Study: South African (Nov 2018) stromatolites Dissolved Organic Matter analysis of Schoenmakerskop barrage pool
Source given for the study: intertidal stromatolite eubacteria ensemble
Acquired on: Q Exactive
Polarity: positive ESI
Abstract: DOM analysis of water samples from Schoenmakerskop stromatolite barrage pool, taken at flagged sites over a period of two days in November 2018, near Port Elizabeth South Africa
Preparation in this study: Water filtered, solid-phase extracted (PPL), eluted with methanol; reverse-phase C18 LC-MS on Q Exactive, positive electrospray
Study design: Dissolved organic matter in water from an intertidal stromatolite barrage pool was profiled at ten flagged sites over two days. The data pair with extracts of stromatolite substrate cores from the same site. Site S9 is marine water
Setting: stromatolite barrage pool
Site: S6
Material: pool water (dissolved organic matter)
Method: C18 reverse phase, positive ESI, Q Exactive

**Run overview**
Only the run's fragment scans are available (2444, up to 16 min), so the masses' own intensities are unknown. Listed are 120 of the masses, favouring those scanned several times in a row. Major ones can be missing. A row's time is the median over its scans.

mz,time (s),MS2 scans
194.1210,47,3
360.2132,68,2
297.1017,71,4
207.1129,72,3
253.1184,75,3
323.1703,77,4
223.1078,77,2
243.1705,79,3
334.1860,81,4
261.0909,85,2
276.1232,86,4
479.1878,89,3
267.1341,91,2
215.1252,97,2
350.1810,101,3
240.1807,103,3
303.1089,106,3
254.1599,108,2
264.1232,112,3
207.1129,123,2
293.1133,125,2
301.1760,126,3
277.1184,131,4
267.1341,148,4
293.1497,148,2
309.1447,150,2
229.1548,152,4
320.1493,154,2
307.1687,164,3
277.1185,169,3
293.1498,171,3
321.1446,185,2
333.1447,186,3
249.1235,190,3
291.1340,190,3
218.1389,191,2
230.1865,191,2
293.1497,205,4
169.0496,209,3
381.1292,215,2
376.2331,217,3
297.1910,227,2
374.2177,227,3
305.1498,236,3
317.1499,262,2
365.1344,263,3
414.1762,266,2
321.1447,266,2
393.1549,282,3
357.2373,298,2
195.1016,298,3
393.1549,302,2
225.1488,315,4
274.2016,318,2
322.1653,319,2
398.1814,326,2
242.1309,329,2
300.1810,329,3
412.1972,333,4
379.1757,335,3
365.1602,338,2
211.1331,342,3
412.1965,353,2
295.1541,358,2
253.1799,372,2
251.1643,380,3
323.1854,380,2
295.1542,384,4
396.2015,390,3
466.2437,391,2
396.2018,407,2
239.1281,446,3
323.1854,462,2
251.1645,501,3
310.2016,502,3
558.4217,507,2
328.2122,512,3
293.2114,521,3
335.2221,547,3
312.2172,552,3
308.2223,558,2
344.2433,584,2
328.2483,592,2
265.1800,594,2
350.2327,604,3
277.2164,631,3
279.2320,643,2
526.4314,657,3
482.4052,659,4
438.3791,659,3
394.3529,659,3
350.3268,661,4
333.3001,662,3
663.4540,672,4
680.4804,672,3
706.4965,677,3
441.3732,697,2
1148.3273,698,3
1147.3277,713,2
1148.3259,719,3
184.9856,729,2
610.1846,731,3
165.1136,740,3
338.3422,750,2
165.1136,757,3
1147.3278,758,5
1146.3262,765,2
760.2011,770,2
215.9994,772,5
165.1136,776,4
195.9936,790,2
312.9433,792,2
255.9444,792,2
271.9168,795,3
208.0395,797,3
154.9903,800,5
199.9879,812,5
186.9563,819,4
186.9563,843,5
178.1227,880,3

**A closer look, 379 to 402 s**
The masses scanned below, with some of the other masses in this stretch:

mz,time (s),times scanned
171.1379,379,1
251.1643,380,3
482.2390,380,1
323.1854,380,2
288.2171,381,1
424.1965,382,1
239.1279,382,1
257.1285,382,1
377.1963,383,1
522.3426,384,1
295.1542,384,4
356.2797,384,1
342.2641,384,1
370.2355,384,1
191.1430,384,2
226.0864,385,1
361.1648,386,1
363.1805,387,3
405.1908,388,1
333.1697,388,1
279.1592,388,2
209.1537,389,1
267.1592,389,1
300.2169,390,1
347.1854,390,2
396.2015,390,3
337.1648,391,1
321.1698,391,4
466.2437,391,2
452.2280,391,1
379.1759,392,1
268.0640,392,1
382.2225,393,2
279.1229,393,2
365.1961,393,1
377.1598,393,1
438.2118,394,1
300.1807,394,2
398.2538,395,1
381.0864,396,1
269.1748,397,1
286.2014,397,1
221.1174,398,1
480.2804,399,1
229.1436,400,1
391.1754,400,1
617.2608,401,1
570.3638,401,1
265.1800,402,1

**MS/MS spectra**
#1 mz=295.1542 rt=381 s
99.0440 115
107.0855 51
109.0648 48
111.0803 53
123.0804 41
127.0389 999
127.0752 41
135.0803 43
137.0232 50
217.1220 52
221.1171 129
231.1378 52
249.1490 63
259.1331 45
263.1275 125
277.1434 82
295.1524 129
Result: C16H23O5+; most likely C16H22O5 as [M+H]+. No structure assigned. Confidence 0.93.
Assigned peaks:
  295.1524 = C16H23O5+ precursor
  277.1434 = C16H21O4+ (loss of H2O)
  263.1275 = C15H19O4+ (loss of CH4O)
  259.1331 = C16H19O3+ (loss of 2 H2O)
  249.1490 = C15H21O3+ (loss of CH2O2)
  231.1378 = C15H19O2+ (loss of CH2O2 + H2O)
  221.1171 = C13H17O3+ (loss of C3H6O2)
  217.1220 = C14H17O2+ (loss of C2H6O3)
  137.0232 = C7H5O3+
  127.0752 = C7H11O2+
  127.0389 = C6H7O3+
  111.0803 = C7H11O+
  109.0648 = C7H9O+
  107.0855 = C8H11+
  99.0440 = C5H7O2+

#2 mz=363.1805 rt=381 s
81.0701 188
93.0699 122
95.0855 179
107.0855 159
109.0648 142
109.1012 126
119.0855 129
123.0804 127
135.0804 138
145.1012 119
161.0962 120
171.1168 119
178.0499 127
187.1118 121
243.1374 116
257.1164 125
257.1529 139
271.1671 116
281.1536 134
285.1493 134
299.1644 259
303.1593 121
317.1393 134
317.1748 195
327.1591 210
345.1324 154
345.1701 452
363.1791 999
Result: Ion formula C20H27O6+; adduct and structure open. Confidence 1.00.
Assigned peaks:
  363.1791 = C20H27O6+ precursor
  345.1701 = C20H25O5+ (loss of H2O)
  327.1591 = C20H23O4+ (loss of 2 H2O)
  317.1748 = C19H25O4+ (loss of CH2O2)
  317.1393 = C18H21O5+ (loss of C2H6O)
  303.1593 = C18H23O4+ (loss of C2H4O2)
  299.1644 = C19H23O3+ (loss of CH2O2 + H2O)
  285.1493 = C18H21O3+ (loss of C2H6O3)
  281.1536 = C19H21O2+
  257.1529 = C17H21O2+
  257.1164 = C16H17O3+
  243.1374 = C16H19O2+
  187.1118 = C13H15O+
  171.1168 = C13H15+
  161.0962 = C11H13O+
  145.1012 = C11H13+
  119.0855 = C9H11+
  109.1012 = C8H13+
  109.0648 = C7H9O+
  107.0855 = C8H11+
  95.0855 = C7H11+
  93.0699 = C7H9+
  81.0701 = C6H9+

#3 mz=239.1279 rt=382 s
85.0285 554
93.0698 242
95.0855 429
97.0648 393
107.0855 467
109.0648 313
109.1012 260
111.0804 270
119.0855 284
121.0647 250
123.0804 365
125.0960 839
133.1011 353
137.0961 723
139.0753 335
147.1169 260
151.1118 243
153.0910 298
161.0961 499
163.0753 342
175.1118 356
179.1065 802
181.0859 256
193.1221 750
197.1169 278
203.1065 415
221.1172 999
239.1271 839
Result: C13H19O4+; most likely C13H18O4 as [M+H]+. No structure assigned. Confidence 0.92.
Assigned peaks:
  239.1271 = C13H19O4+ precursor
  221.1172 = C13H17O3+ (loss of H2O)
  203.1065 = C13H15O2+ (loss of 2 H2O)
  197.1169 = C11H17O3+ (loss of C2H2O)
  193.1221 = C12H17O2+ (loss of CH2O2)
  181.0859 = C10H13O3+ (loss of C3H6O)
  179.1065 = C11H15O2+ (loss of C2H4O2)
  175.1118 = C12H15O+ (loss of CH2O2 + H2O)
  163.0753 = C10H11O2+ (loss of C3H8O2)
  161.0961 = C11H13O+ (loss of C2H6O3)
  153.0910 = C9H13O2+ (loss of C4H6O2)
  151.1118 = C10H15O+ (loss of C3H4O3)
  147.1169 = C11H15+ (loss of C2H4O4)
  139.0753 = C8H11O2+
  137.0961 = C9H13O+
  125.0960 = C8H13O+
  121.0647 = C8H9O+
  119.0855 = C9H11+
  111.0804 = C7H11O+
  109.1012 = C8H13+
  109.0648 = C7H9O+
  107.0855 = C8H11+
  97.0648 = C6H9O+
  95.0855 = C7H11+
  93.0698 = C7H9+
  85.0285 = C4H5O2+

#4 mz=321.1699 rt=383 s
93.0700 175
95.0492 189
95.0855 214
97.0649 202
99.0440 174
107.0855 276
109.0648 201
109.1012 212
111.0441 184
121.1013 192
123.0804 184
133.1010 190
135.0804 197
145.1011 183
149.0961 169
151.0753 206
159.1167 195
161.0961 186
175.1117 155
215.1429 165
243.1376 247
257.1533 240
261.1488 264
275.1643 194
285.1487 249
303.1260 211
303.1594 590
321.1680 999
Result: Ion formula C18H25O5+; adduct and structure open. Confidence 0.99.
Assigned peaks:
  321.1680 = C18H25O5+ precursor
  303.1594 = C18H23O4+ (loss of H2O)
  285.1487 = C18H21O3+ (loss of 2 H2O)
  275.1643 = C17H23O3+ (loss of CH2O2)
  261.1488 = C16H21O3+ (loss of C2H4O2)
  257.1533 = C17H21O2+ (loss of CH2O2 + H2O)
  243.1376 = C16H19O2+ (loss of C2H6O3)
  215.1429 = C15H19O+
  175.1117 = C12H15O+
  161.0961 = C11H13O+
  159.1167 = C12H15+
  151.0753 = C9H11O2+
  149.0961 = C10H13O+
  145.1011 = C11H13+
  111.0441 = C6H7O2+
  109.1012 = C8H13+
  109.0648 = C7H9O+
  107.0855 = C8H11+
  99.0440 = C5H7O2+
  97.0649 = C6H9O+
  95.0855 = C7H11+
  95.0492 = C6H7O+
  93.0700 = C7H9+

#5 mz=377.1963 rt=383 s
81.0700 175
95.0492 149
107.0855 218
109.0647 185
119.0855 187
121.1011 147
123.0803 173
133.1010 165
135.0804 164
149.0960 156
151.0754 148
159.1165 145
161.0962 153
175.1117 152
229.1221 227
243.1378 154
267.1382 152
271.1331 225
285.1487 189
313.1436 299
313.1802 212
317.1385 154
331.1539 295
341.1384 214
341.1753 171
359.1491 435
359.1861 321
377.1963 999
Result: C21H29O6+; most likely C21H28O6 as [M+H]+. No structure assigned. This scan alone may not settle the call. Confidence 0.80.
Assigned peaks:
  377.1963 = C21H29O6+ precursor
  359.1861 = C21H27O5+ (loss of H2O)
  341.1753 = C21H25O4+ (loss of 2 H2O)
  331.1539 = C19H23O5+ (loss of C2H6O)
  317.1385 = C18H21O5+ (loss of C3H8O)
  313.1802 = C20H25O3+ (loss of CH2O2 + H2O)
  313.1436 = C19H21O4+
  285.1487 = C18H21O3+ (loss of C3H8O3)
  271.1331 = C17H19O3+
  267.1382 = C18H19O2+
  243.1378 = C16H19O2+
  229.1221 = C15H17O2+
  175.1117 = C12H15O+
  161.0962 = C11H13O+
  159.1165 = C12H15+
  151.0754 = C9H11O2+
  149.0960 = C10H13O+
  119.0855 = C9H11+
  109.0647 = C7H9O+
  107.0855 = C8H11+
  95.0492 = C6H7O+
  81.0700 = C6H9+

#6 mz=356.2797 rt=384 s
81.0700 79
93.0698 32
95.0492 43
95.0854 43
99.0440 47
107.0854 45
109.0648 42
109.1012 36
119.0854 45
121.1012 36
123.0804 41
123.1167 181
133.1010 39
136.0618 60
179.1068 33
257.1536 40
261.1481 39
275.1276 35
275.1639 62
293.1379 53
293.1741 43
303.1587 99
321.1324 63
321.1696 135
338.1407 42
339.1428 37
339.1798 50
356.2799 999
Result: Tentative composition C20H38NO4+. This spectrum alone may not be enough to confirm it. Confidence 0.71.
Assigned peaks:
  356.2799 = C20H38NO4+ precursor
  179.1068 = C11H15O2+
  123.1167 = C9H15+
  119.0854 = C9H11+
  109.1012 = C8H13+
  109.0648 = C7H9O+
  107.0854 = C8H11+
  99.0440 = C5H7O2+
  95.0854 = C7H11+
  95.0492 = C6H7O+
  93.0698 = C7H9+
  81.0700 = C6H9+

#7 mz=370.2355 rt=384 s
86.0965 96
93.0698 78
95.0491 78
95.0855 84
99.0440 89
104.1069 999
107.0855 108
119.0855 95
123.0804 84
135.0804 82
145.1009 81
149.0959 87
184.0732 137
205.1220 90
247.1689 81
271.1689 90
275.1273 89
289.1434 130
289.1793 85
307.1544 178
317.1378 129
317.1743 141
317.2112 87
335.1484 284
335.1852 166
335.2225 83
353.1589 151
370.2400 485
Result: A weak lead: LPC O-8:0, C16H36NO6P, [M+H]+. Confidence 0.56.
Assigned peaks:
  205.1220 = C13H17O2+
  184.0732 = C5H15NO4P+
  149.0959 = C10H13O+
  145.1009 = C11H13+
  119.0855 = C9H11+
  107.0855 = C8H11+
  104.1069 = C5H14NO+
  99.0440 = C5H7O2+
  95.0855 = C7H11+
  95.0491 = C6H7O+
  93.0698 = C7H9+
  86.0965 = C5H12N+

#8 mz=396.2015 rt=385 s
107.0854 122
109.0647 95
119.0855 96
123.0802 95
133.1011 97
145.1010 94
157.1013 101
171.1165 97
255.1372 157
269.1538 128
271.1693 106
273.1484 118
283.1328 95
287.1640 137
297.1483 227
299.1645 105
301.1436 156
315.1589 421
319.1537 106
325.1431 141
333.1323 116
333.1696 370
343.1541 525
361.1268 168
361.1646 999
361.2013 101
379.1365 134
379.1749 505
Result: C20H30NO7+; most likely C20H26O7 as [M+NH4]+. No structure assigned. Confidence 0.95.
Assigned peaks:
  379.1749 = C20H27O7+ (loss of NH3)
  361.1646 = C20H25O6+ (loss of H2O + NH3)
  343.1541 = C20H23O5+ (loss of 2 H2O + NH3)
  333.1696 = C19H25O5+ (loss of CH5NO2)
  333.1323 = C18H21O6+
  325.1431 = C20H21O4+
  319.1537 = C18H23O5+ (loss of C2H7NO2)
  315.1589 = C19H23O4+
  301.1436 = C18H21O4+
  299.1645 = C19H23O3+
  297.1483 = C19H21O3+
  287.1640 = C18H23O3+
  283.1328 = C18H19O3+
  273.1484 = C17H21O3+
  271.1693 = C18H23O2+
  269.1538 = C18H21O2+
  255.1372 = C17H19O2+
  171.1165 = C13H15+
  157.1013 = C12H13+
  145.1010 = C11H13+
  119.0855 = C9H11+
  109.0647 = C7H9O+
  107.0854 = C8H11+

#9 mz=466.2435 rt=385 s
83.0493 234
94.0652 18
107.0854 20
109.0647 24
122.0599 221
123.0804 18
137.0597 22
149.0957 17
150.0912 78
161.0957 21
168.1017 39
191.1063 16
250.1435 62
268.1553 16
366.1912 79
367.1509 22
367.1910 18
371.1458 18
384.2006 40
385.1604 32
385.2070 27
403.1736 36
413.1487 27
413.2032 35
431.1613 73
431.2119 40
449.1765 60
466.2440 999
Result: Tentative composition C24H36NO8+. Confidence 0.80.
Assigned peaks:
  466.2440 = C24H36NO8+ precursor
  413.2032 = C20H31NO8+•
  384.2006 = C19H30NO7+ (loss of C5H6O)
  367.1910 = C23H27O4+
  366.1912 = C19H28NO6+
  250.1435 = C14H20NO3+
  191.1063 = C12H15O2+
  168.1017 = C9H14NO2+
  161.0957 = C11H13O+
  150.0912 = C9H12NO+
  149.0957 = C10H13O+
  137.0597 = C8H9O2+
  122.0599 = C7H8NO+
  109.0647 = C7H9O+
  107.0854 = C8H11+
  94.0652 = C6H8N+
  83.0493 = C5H7O+

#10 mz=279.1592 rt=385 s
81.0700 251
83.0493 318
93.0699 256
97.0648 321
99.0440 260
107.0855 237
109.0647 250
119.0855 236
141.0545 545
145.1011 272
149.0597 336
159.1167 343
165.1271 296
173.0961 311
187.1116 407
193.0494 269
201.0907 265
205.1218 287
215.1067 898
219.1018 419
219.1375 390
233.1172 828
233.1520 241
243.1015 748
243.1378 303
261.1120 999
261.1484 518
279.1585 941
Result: C16H23O4+; most likely C16H22O4 as [M+H]+. No structure assigned. Confidence 0.80.
Assigned peaks:
  279.1585 = C16H23O4+ precursor
  261.1484 = C16H21O3+ (loss of H2O)
  243.1378 = C16H19O2+ (loss of 2 H2O)
  233.1172 = C14H17O3+ (loss of C2H6O)
  219.1375 = C14H19O2+ (loss of C2H4O2)
  219.1018 = C13H15O3+ (loss of C3H8O)
  215.1067 = C14H15O2+
  205.1218 = C13H17O2+ (loss of C3H6O2)
  201.0907 = C13H13O2+
  193.0494 = C10H9O4+ (loss of C6H14)
  187.1116 = C13H15O+ (loss of C3H8O3)
  173.0961 = C12H13O+
  165.1271 = C11H17O+
  159.1167 = C12H15+
  149.0597 = C9H9O2+
  145.1011 = C11H13+
  141.0545 = C7H9O3+
  119.0855 = C9H11+
  109.0647 = C7H9O+
  107.0855 = C8H11+
  99.0440 = C5H7O2+
  97.0648 = C6H9O+
  93.0699 = C7H9+
  83.0493 = C5H7O+
  81.0700 = C6H9+

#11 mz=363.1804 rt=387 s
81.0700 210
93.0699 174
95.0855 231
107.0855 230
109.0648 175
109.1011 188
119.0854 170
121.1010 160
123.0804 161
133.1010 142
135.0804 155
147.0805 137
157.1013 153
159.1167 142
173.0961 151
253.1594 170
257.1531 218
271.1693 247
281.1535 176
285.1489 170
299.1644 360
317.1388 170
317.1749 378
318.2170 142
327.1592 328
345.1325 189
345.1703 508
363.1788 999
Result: C20H27O6+; most likely C20H26O6 as [M+H]+. No structure assigned. Confidence 0.87.
Assigned peaks:
  363.1788 = C20H27O6+ precursor
  345.1703 = C20H25O5+ (loss of H2O)
  327.1592 = C20H23O4+ (loss of 2 H2O)
  317.1749 = C19H25O4+ (loss of CH2O2)
  317.1388 = C18H21O5+ (loss of C2H6O)
  299.1644 = C19H23O3+ (loss of CH2O2 + H2O)
  285.1489 = C18H21O3+ (loss of C2H6O3)
  281.1535 = C19H21O2+
  271.1693 = C18H23O2+ (loss of C2H4O4)
  257.1531 = C17H21O2+
  253.1594 = C18H21O+
  173.0961 = C12H13O+
  159.1167 = C12H15+
  157.1013 = C12H13+
  147.0805 = C10H11O+
  119.0854 = C9H11+
  109.1011 = C8H13+
  109.0648 = C7H9O+
  107.0855 = C8H11+
  95.0855 = C7H11+
  93.0699 = C7H9+
  81.0700 = C6H9+

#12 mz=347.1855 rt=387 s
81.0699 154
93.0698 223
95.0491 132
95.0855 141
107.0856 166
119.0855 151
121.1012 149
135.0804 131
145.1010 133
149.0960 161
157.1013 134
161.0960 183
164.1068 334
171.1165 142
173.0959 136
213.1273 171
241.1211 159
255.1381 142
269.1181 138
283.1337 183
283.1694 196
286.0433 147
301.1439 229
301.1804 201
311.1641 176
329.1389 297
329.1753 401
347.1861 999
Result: Ion formula C20H27O5+; adduct and structure open. Confidence 1.00.
Assigned peaks:
  347.1861 = C20H27O5+ precursor
  329.1753 = C20H25O4+ (loss of H2O)
  311.1641 = C20H23O3+ (loss of 2 H2O)
  301.1804 = C19H25O3+ (loss of CH2O2)
  301.1439 = C18H21O4+ (loss of C2H6O)
  283.1694 = C19H23O2+ (loss of CH2O2 + H2O)
  283.1337 = C18H19O3+
  269.1181 = C17H17O3+
  255.1381 = C17H19O2+ (loss of C3H8O3)
  213.1273 = C15H17O+
  173.0959 = C12H13O+
  171.1165 = C13H15+
  161.0960 = C11H13O+
  157.1013 = C12H13+
  149.0960 = C10H13O+
  145.1010 = C11H13+
  119.0855 = C9H11+
  107.0856 = C8H11+
  95.0855 = C7H11+
  95.0491 = C6H7O+
  93.0698 = C7H9+
  81.0699 = C6H9+

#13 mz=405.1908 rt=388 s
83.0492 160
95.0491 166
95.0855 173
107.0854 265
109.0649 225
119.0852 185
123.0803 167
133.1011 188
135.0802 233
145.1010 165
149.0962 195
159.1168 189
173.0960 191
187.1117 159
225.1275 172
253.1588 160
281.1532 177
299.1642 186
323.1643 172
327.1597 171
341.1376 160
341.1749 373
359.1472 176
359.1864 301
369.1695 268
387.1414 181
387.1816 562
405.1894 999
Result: C22H29O7+; most likely C22H28O7 as [M+H]+. No structure assigned. Confidence 0.91.
Assigned peaks:
  405.1894 = C22H29O7+ precursor
  369.1695 = C22H25O5+ (loss of 2 H2O)
  359.1864 = C21H27O5+ (loss of CH2O2)
  341.1749 = C21H25O4+ (loss of CH2O2 + H2O)
  341.1376 = C20H21O5+
  327.1597 = C20H23O4+ (loss of C2H6O3)
  323.1643 = C21H23O3+
  299.1642 = C19H23O3+
  281.1532 = C19H21O2+
  253.1588 = C18H21O+
  225.1275 = C16H17O+
  187.1117 = C13H15O+
  173.0960 = C12H13O+
  159.1168 = C12H15+
  149.0962 = C10H13O+
  145.1010 = C11H13+
  119.0852 = C9H11+
  109.0649 = C7H9O+
  107.0854 = C8H11+
  95.0855 = C7H11+
  95.0491 = C6H7O+
  83.0492 = C5H7O+

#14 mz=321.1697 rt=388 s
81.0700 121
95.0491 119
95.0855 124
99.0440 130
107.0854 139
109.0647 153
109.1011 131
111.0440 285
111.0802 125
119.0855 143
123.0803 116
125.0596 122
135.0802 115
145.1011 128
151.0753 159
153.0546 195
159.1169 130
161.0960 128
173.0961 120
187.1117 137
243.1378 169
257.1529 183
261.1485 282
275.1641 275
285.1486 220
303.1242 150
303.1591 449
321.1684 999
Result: Ion formula C18H25O5+; adduct and structure open. Confidence 0.99.
Assigned peaks:
  321.1684 = C18H25O5+ precursor
  303.1591 = C18H23O4+ (loss of H2O)
  285.1486 = C18H21O3+ (loss of 2 H2O)
  275.1641 = C17H23O3+ (loss of CH2O2)
  261.1485 = C16H21O3+ (loss of C2H4O2)
  257.1529 = C17H21O2+ (loss of CH2O2 + H2O)
  243.1378 = C16H19O2+ (loss of C2H6O3)
  187.1117 = C13H15O+
  173.0961 = C12H13O+
  161.0960 = C11H13O+
  159.1169 = C12H15+
  153.0546 = C8H9O3+
  151.0753 = C9H11O2+
  145.1011 = C11H13+
  125.0596 = C7H9O2+
  119.0855 = C9H11+
  111.0802 = C7H11O+
  111.0440 = C6H7O2+
  109.1011 = C8H13+
  109.0647 = C7H9O+
  107.0854 = C8H11+
  99.0440 = C5H7O2+
  95.0855 = C7H11+
  95.0491 = C6H7O+
  81.0700 = C6H9+

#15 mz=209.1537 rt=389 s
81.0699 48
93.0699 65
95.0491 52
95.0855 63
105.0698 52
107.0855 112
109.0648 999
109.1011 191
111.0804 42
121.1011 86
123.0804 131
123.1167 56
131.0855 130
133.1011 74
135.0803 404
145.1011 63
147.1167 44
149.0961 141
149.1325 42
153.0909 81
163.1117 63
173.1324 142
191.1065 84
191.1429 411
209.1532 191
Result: Ion formula C13H21O2+; adduct and structure open. Confidence 1.00.
Assigned peaks:
  209.1532 = C13H21O2+ precursor
  191.1429 = C13H19O+ (loss of H2O)
  173.1324 = C13H17+ (loss of 2 H2O)
  163.1117 = C11H15O+ (loss of C2H6O)
  153.0909 = C9H13O2+ (loss of C4H8)
  149.1325 = C11H17+ (loss of C2H4O2)
  149.0961 = C10H13O+ (loss of C3H8O)
  147.1167 = C11H15+ (loss of C2H6O2)
  145.1011 = C11H13+
  131.0855 = C10H11+
  123.1167 = C9H15+ (loss of C4H6O2)
  111.0804 = C7H11O+ (loss of C6H10O)
  109.1011 = C8H13+
  109.0648 = C7H9O+
  107.0855 = C8H11+
  105.0698 = C8H9+
  95.0855 = C7H11+
  95.0491 = C6H7O+
  93.0699 = C7H9+
  81.0699 = C6H9+

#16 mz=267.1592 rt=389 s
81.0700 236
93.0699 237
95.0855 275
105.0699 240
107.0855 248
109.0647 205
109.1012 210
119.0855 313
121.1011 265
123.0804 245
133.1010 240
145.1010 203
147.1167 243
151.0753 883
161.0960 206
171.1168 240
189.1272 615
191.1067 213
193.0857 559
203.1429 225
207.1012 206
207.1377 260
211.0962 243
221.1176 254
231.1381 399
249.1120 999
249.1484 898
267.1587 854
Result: C15H23O4+; most likely C15H22O4 as [M+H]+. No structure assigned. Confidence 0.77.
Assigned peaks:
  267.1587 = C15H23O4+ precursor
  249.1484 = C15H21O3+ (loss of H2O)
  231.1381 = C15H19O2+ (loss of 2 H2O)
  221.1176 = C13H17O3+ (loss of C2H6O)
  211.0962 = C11H15O4+ (loss of C4H8)
  207.1377 = C13H19O2+ (loss of C2H4O2)
  207.1012 = C12H15O3+ (loss of C3H8O)
  203.1429 = C14H19O+ (loss of CH2O2 + H2O)
  193.0857 = C11H13O3+ (loss of C4H10O)
  191.1067 = C12H15O2+ (loss of C3H8O2)
  189.1272 = C13H17O+ (loss of C2H6O3)
  171.1168 = C13H15+
  161.0960 = C11H13O+
  151.0753 = C9H11O2+
  147.1167 = C11H15+
  145.1010 = C11H13+
  119.0855 = C9H11+
  109.1012 = C8H13+
  109.0647 = C7H9O+
  107.0855 = C8H11+
  105.0699 = C8H9+
  95.0855 = C7H11+
  93.0699 = C7H9+
  81.0700 = C6H9+

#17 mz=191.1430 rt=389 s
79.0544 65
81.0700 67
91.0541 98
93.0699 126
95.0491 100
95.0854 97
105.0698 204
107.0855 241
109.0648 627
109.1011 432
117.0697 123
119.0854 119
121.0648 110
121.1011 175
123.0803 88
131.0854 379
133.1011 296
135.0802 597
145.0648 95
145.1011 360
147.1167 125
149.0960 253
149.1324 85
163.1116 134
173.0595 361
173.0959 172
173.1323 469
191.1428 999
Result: Ion formula C13H19O+; adduct and structure open. Confidence 1.00.
Assigned peaks:
  191.1428 = C13H19O+ precursor
  173.1323 = C13H17+ (loss of H2O)
  163.1116 = C11H15O+ (loss of C2H4)
  149.1324 = C11H17+ (loss of C2H2O)
  149.0960 = C10H13O+ (loss of C3H6)
  147.1167 = C11H15+ (loss of C2H4O)
  145.1011 = C11H13+ (loss of C2H6O)
  131.0854 = C10H11+ (loss of C3H8O)
  121.0648 = C8H9O+ (loss of C5H10)
  119.0854 = C9H11+ (loss of C4H8O)
  117.0697 = C9H9+ (loss of C4H10O)
  109.1011 = C8H13+ (loss of C5H6O)
  109.0648 = C7H9O+ (loss of C6H10)
  107.0855 = C8H11+ (loss of C5H8O)
  105.0698 = C8H9+ (loss of C5H10O)
  95.0854 = C7H11+ (loss of C6H8O)
  95.0491 = C6H7O+ (loss of C7H12)
  93.0699 = C7H9+ (loss of C6H10O)
  91.0541 = C7H7+
  81.0700 = C6H9+
  79.0544 = C6H7+

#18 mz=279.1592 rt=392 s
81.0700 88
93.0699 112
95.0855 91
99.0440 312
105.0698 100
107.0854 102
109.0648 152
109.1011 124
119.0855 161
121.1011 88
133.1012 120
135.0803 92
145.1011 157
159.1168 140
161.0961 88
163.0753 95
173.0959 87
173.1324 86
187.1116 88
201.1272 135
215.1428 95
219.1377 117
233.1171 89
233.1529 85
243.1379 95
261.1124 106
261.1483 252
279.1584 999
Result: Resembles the [M+H]+ spectrum of Rupestonic acid (C=C(C(=O)O)C1CCC(C)C2CC(=O)C(C)=C2C1, m/z 249.1485); the precursor differs by +CH2O. Formula C16H22O4, [M+H]+. Treat the relationship as a lead only.
Assigned peaks:
  279.1584 = C16H23O4+ precursor
  261.1483 = C16H21O3+ (loss of H2O)
  243.1379 = C16H19O2+ (loss of 2 H2O)
  233.1529 = C15H21O2+ (loss of CH2O2)
  219.1377 = C14H19O2+ (loss of C2H4O2)
  215.1428 = C15H19O+ (loss of CH2O2 + H2O)
  201.1272 = C14H17O+ (loss of C2H6O3)
  187.1116 = C13H15O+ (loss of C3H8O3)
  173.0959 = C12H13O+
  161.0961 = C11H13O+
  159.1168 = C12H15+
  145.1011 = C11H13+
  119.0855 = C9H11+
  109.0648 = C7H9O+
  107.0854 = C8H11+
  105.0698 = C8H9+
  99.0440 = C5H7O2+
  95.0855 = C7H11+
  93.0699 = C7H9+
  81.0700 = C6H9+

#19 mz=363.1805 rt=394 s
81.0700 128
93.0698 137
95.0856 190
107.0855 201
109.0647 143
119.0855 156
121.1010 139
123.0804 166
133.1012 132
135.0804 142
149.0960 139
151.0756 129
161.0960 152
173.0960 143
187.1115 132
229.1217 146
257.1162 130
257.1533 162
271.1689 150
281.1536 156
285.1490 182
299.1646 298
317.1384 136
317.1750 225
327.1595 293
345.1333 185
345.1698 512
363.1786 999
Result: C20H27O6+; most likely C20H26O6 as [M+H]+. No structure assigned. Confidence 0.87.
Assigned peaks:
  363.1786 = C20H27O6+ precursor
  345.1698 = C20H25O5+ (loss of H2O)
  327.1595 = C20H23O4+ (loss of 2 H2O)
  317.1750 = C19H25O4+ (loss of CH2O2)
  317.1384 = C18H21O5+ (loss of C2H6O)
  299.1646 = C19H23O3+ (loss of CH2O2 + H2O)
  285.1490 = C18H21O3+ (loss of C2H6O3)
  281.1536 = C19H21O2+
  271.1689 = C18H23O2+ (loss of C2H4O4)
  257.1533 = C17H21O2+
  257.1162 = C16H17O3+
  229.1217 = C15H17O2+
  187.1115 = C13H15O+
  173.0960 = C12H13O+
  161.0960 = C11H13O+
  151.0756 = C9H11O2+
  149.0960 = C10H13O+
  119.0855 = C9H11+
  109.0647 = C7H9O+
  107.0855 = C8H11+
  95.0856 = C7H11+
  93.0698 = C7H9+
  81.0700 = C6H9+

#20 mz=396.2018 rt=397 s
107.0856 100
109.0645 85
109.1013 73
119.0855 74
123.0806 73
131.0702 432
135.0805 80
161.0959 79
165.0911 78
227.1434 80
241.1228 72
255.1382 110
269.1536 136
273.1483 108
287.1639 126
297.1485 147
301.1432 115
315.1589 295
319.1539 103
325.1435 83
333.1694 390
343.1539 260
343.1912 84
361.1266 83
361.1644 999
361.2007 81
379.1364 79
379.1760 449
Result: C20H30NO7+; most likely C20H26O7 as [M+NH4]+. No structure assigned. Confidence 0.93.
Assigned peaks:
  379.1760 = C20H27O7+ (loss of NH3)
  361.1644 = C20H25O6+ (loss of H2O + NH3)
  343.1539 = C20H23O5+ (loss of 2 H2O + NH3)
  333.1694 = C19H25O5+ (loss of CH5NO2)
  325.1435 = C20H21O4+
  319.1539 = C18H23O5+ (loss of C2H7NO2)
  315.1589 = C19H23O4+
  301.1432 = C18H21O4+
  297.1485 = C19H21O3+
  287.1639 = C18H23O3+
  273.1483 = C17H21O3+
  269.1536 = C18H21O2+
  255.1382 = C17H19O2+
  227.1434 = C16H19O+
  165.0911 = C10H13O2+
  161.0959 = C11H13O+
  131.0702 = C6H11O3+
  119.0855 = C9H11+
  109.1013 = C8H13+
  109.0645 = C7H9O+
  107.0856 = C8H11+

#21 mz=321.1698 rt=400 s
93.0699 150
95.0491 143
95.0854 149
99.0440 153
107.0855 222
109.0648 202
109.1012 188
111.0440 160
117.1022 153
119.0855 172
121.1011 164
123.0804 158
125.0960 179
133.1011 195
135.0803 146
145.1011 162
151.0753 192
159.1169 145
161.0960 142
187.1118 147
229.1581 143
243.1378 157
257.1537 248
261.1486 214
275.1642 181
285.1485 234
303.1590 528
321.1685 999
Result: C18H25O5+; most likely C18H24O5 as [M+H]+. No structure assigned. Confidence 0.87.
Assigned peaks:
  321.1685 = C18H25O5+ precursor
  303.1590 = C18H23O4+ (loss of H2O)
  285.1485 = C18H21O3+ (loss of 2 H2O)
  275.1642 = C17H23O3+ (loss of CH2O2)
  261.1486 = C16H21O3+ (loss of C2H4O2)
  257.1537 = C17H21O2+ (loss of CH2O2 + H2O)
  243.1378 = C16H19O2+ (loss of C2H6O3)
  229.1581 = C16H21O+ (loss of C2H4O4)
  187.1118 = C13H15O+
  161.0960 = C11H13O+
  159.1169 = C12H15+
  151.0753 = C9H11O2+
  145.1011 = C11H13+
  125.0960 = C8H13O+
  119.0855 = C9H11+
  111.0440 = C6H7O2+
  109.1012 = C8H13+
  109.0648 = C7H9O+
  107.0855 = C8H11+
  99.0440 = C5H7O2+
  95.0854 = C7H11+
  95.0491 = C6H7O+
  93.0699 = C7H9+

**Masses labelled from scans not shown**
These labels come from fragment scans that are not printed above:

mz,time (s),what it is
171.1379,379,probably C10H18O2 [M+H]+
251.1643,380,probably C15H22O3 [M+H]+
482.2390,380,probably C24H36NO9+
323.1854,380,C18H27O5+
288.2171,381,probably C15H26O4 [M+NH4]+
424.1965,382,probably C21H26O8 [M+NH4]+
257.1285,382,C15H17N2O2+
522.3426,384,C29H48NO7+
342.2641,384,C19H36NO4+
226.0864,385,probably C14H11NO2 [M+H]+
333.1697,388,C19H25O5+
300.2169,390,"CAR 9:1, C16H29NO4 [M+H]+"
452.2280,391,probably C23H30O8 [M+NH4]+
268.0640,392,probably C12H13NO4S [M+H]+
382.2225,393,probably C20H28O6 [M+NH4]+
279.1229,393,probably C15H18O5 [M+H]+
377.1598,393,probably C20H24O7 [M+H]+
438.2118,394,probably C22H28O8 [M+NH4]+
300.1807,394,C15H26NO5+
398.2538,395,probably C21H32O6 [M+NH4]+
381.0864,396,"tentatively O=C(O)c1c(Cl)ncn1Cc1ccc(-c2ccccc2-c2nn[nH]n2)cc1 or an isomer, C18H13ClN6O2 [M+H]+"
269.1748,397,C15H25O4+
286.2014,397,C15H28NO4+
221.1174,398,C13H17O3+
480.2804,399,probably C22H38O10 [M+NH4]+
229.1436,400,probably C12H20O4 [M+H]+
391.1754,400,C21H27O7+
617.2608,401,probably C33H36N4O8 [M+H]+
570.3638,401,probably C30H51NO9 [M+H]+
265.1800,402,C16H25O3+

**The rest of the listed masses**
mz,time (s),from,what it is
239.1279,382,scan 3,probably C13H18O4 [M+H]+
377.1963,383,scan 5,probably C21H28O6 [M+H]+
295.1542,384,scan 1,probably C16H22O5 [M+H]+
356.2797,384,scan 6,tentatively C20H38NO4+
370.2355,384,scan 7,"tentatively LPC O-8:0, C16H36NO6P [M+H]+"
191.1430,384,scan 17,C13H19O+
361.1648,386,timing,probably [M+H-H2O]+ of the molecule that gives 396.2015 (C20H26O7)
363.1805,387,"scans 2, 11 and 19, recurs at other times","probably C20H26O6 [M+H]+ (perhaps background, or a peak's tail)"
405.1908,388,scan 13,probably C22H28O7 [M+H]+
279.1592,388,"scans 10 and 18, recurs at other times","probably C16H22O4 [M+H]+ (perhaps background, or a peak's tail)"
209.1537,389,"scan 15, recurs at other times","C13H21O2+ (perhaps background, or a peak's tail)"
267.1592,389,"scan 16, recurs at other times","probably C15H22O4 [M+H]+ (perhaps background, or a peak's tail)"
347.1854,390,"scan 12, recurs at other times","C20H27O5+ (perhaps background, or a peak's tail)"
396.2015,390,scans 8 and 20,probably C20H26O7 [M+NH4]+
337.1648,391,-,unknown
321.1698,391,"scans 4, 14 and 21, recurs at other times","probably C18H24O5 [M+H]+ (perhaps background, or a peak's tail)"
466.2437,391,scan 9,tentatively C24H36NO8+
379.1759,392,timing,probably [M+H]+ of the molecule that gives 396.2015 (C20H26O7)
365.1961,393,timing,probably [M+H]+ of the molecule that gives 382.2225 (C20H28O6)

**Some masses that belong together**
- At 390 s, 3 masses probably come from one molecule, C20H26O7: 396.2015 [M+NH4]+, 379.1759 [M+H]+ and 361.1648 [M+H-H2O]+.
- At 393 s, 2 masses probably come from one molecule, C20H28O6: 382.2225 [M+NH4]+ and 365.1961 [M+H]+.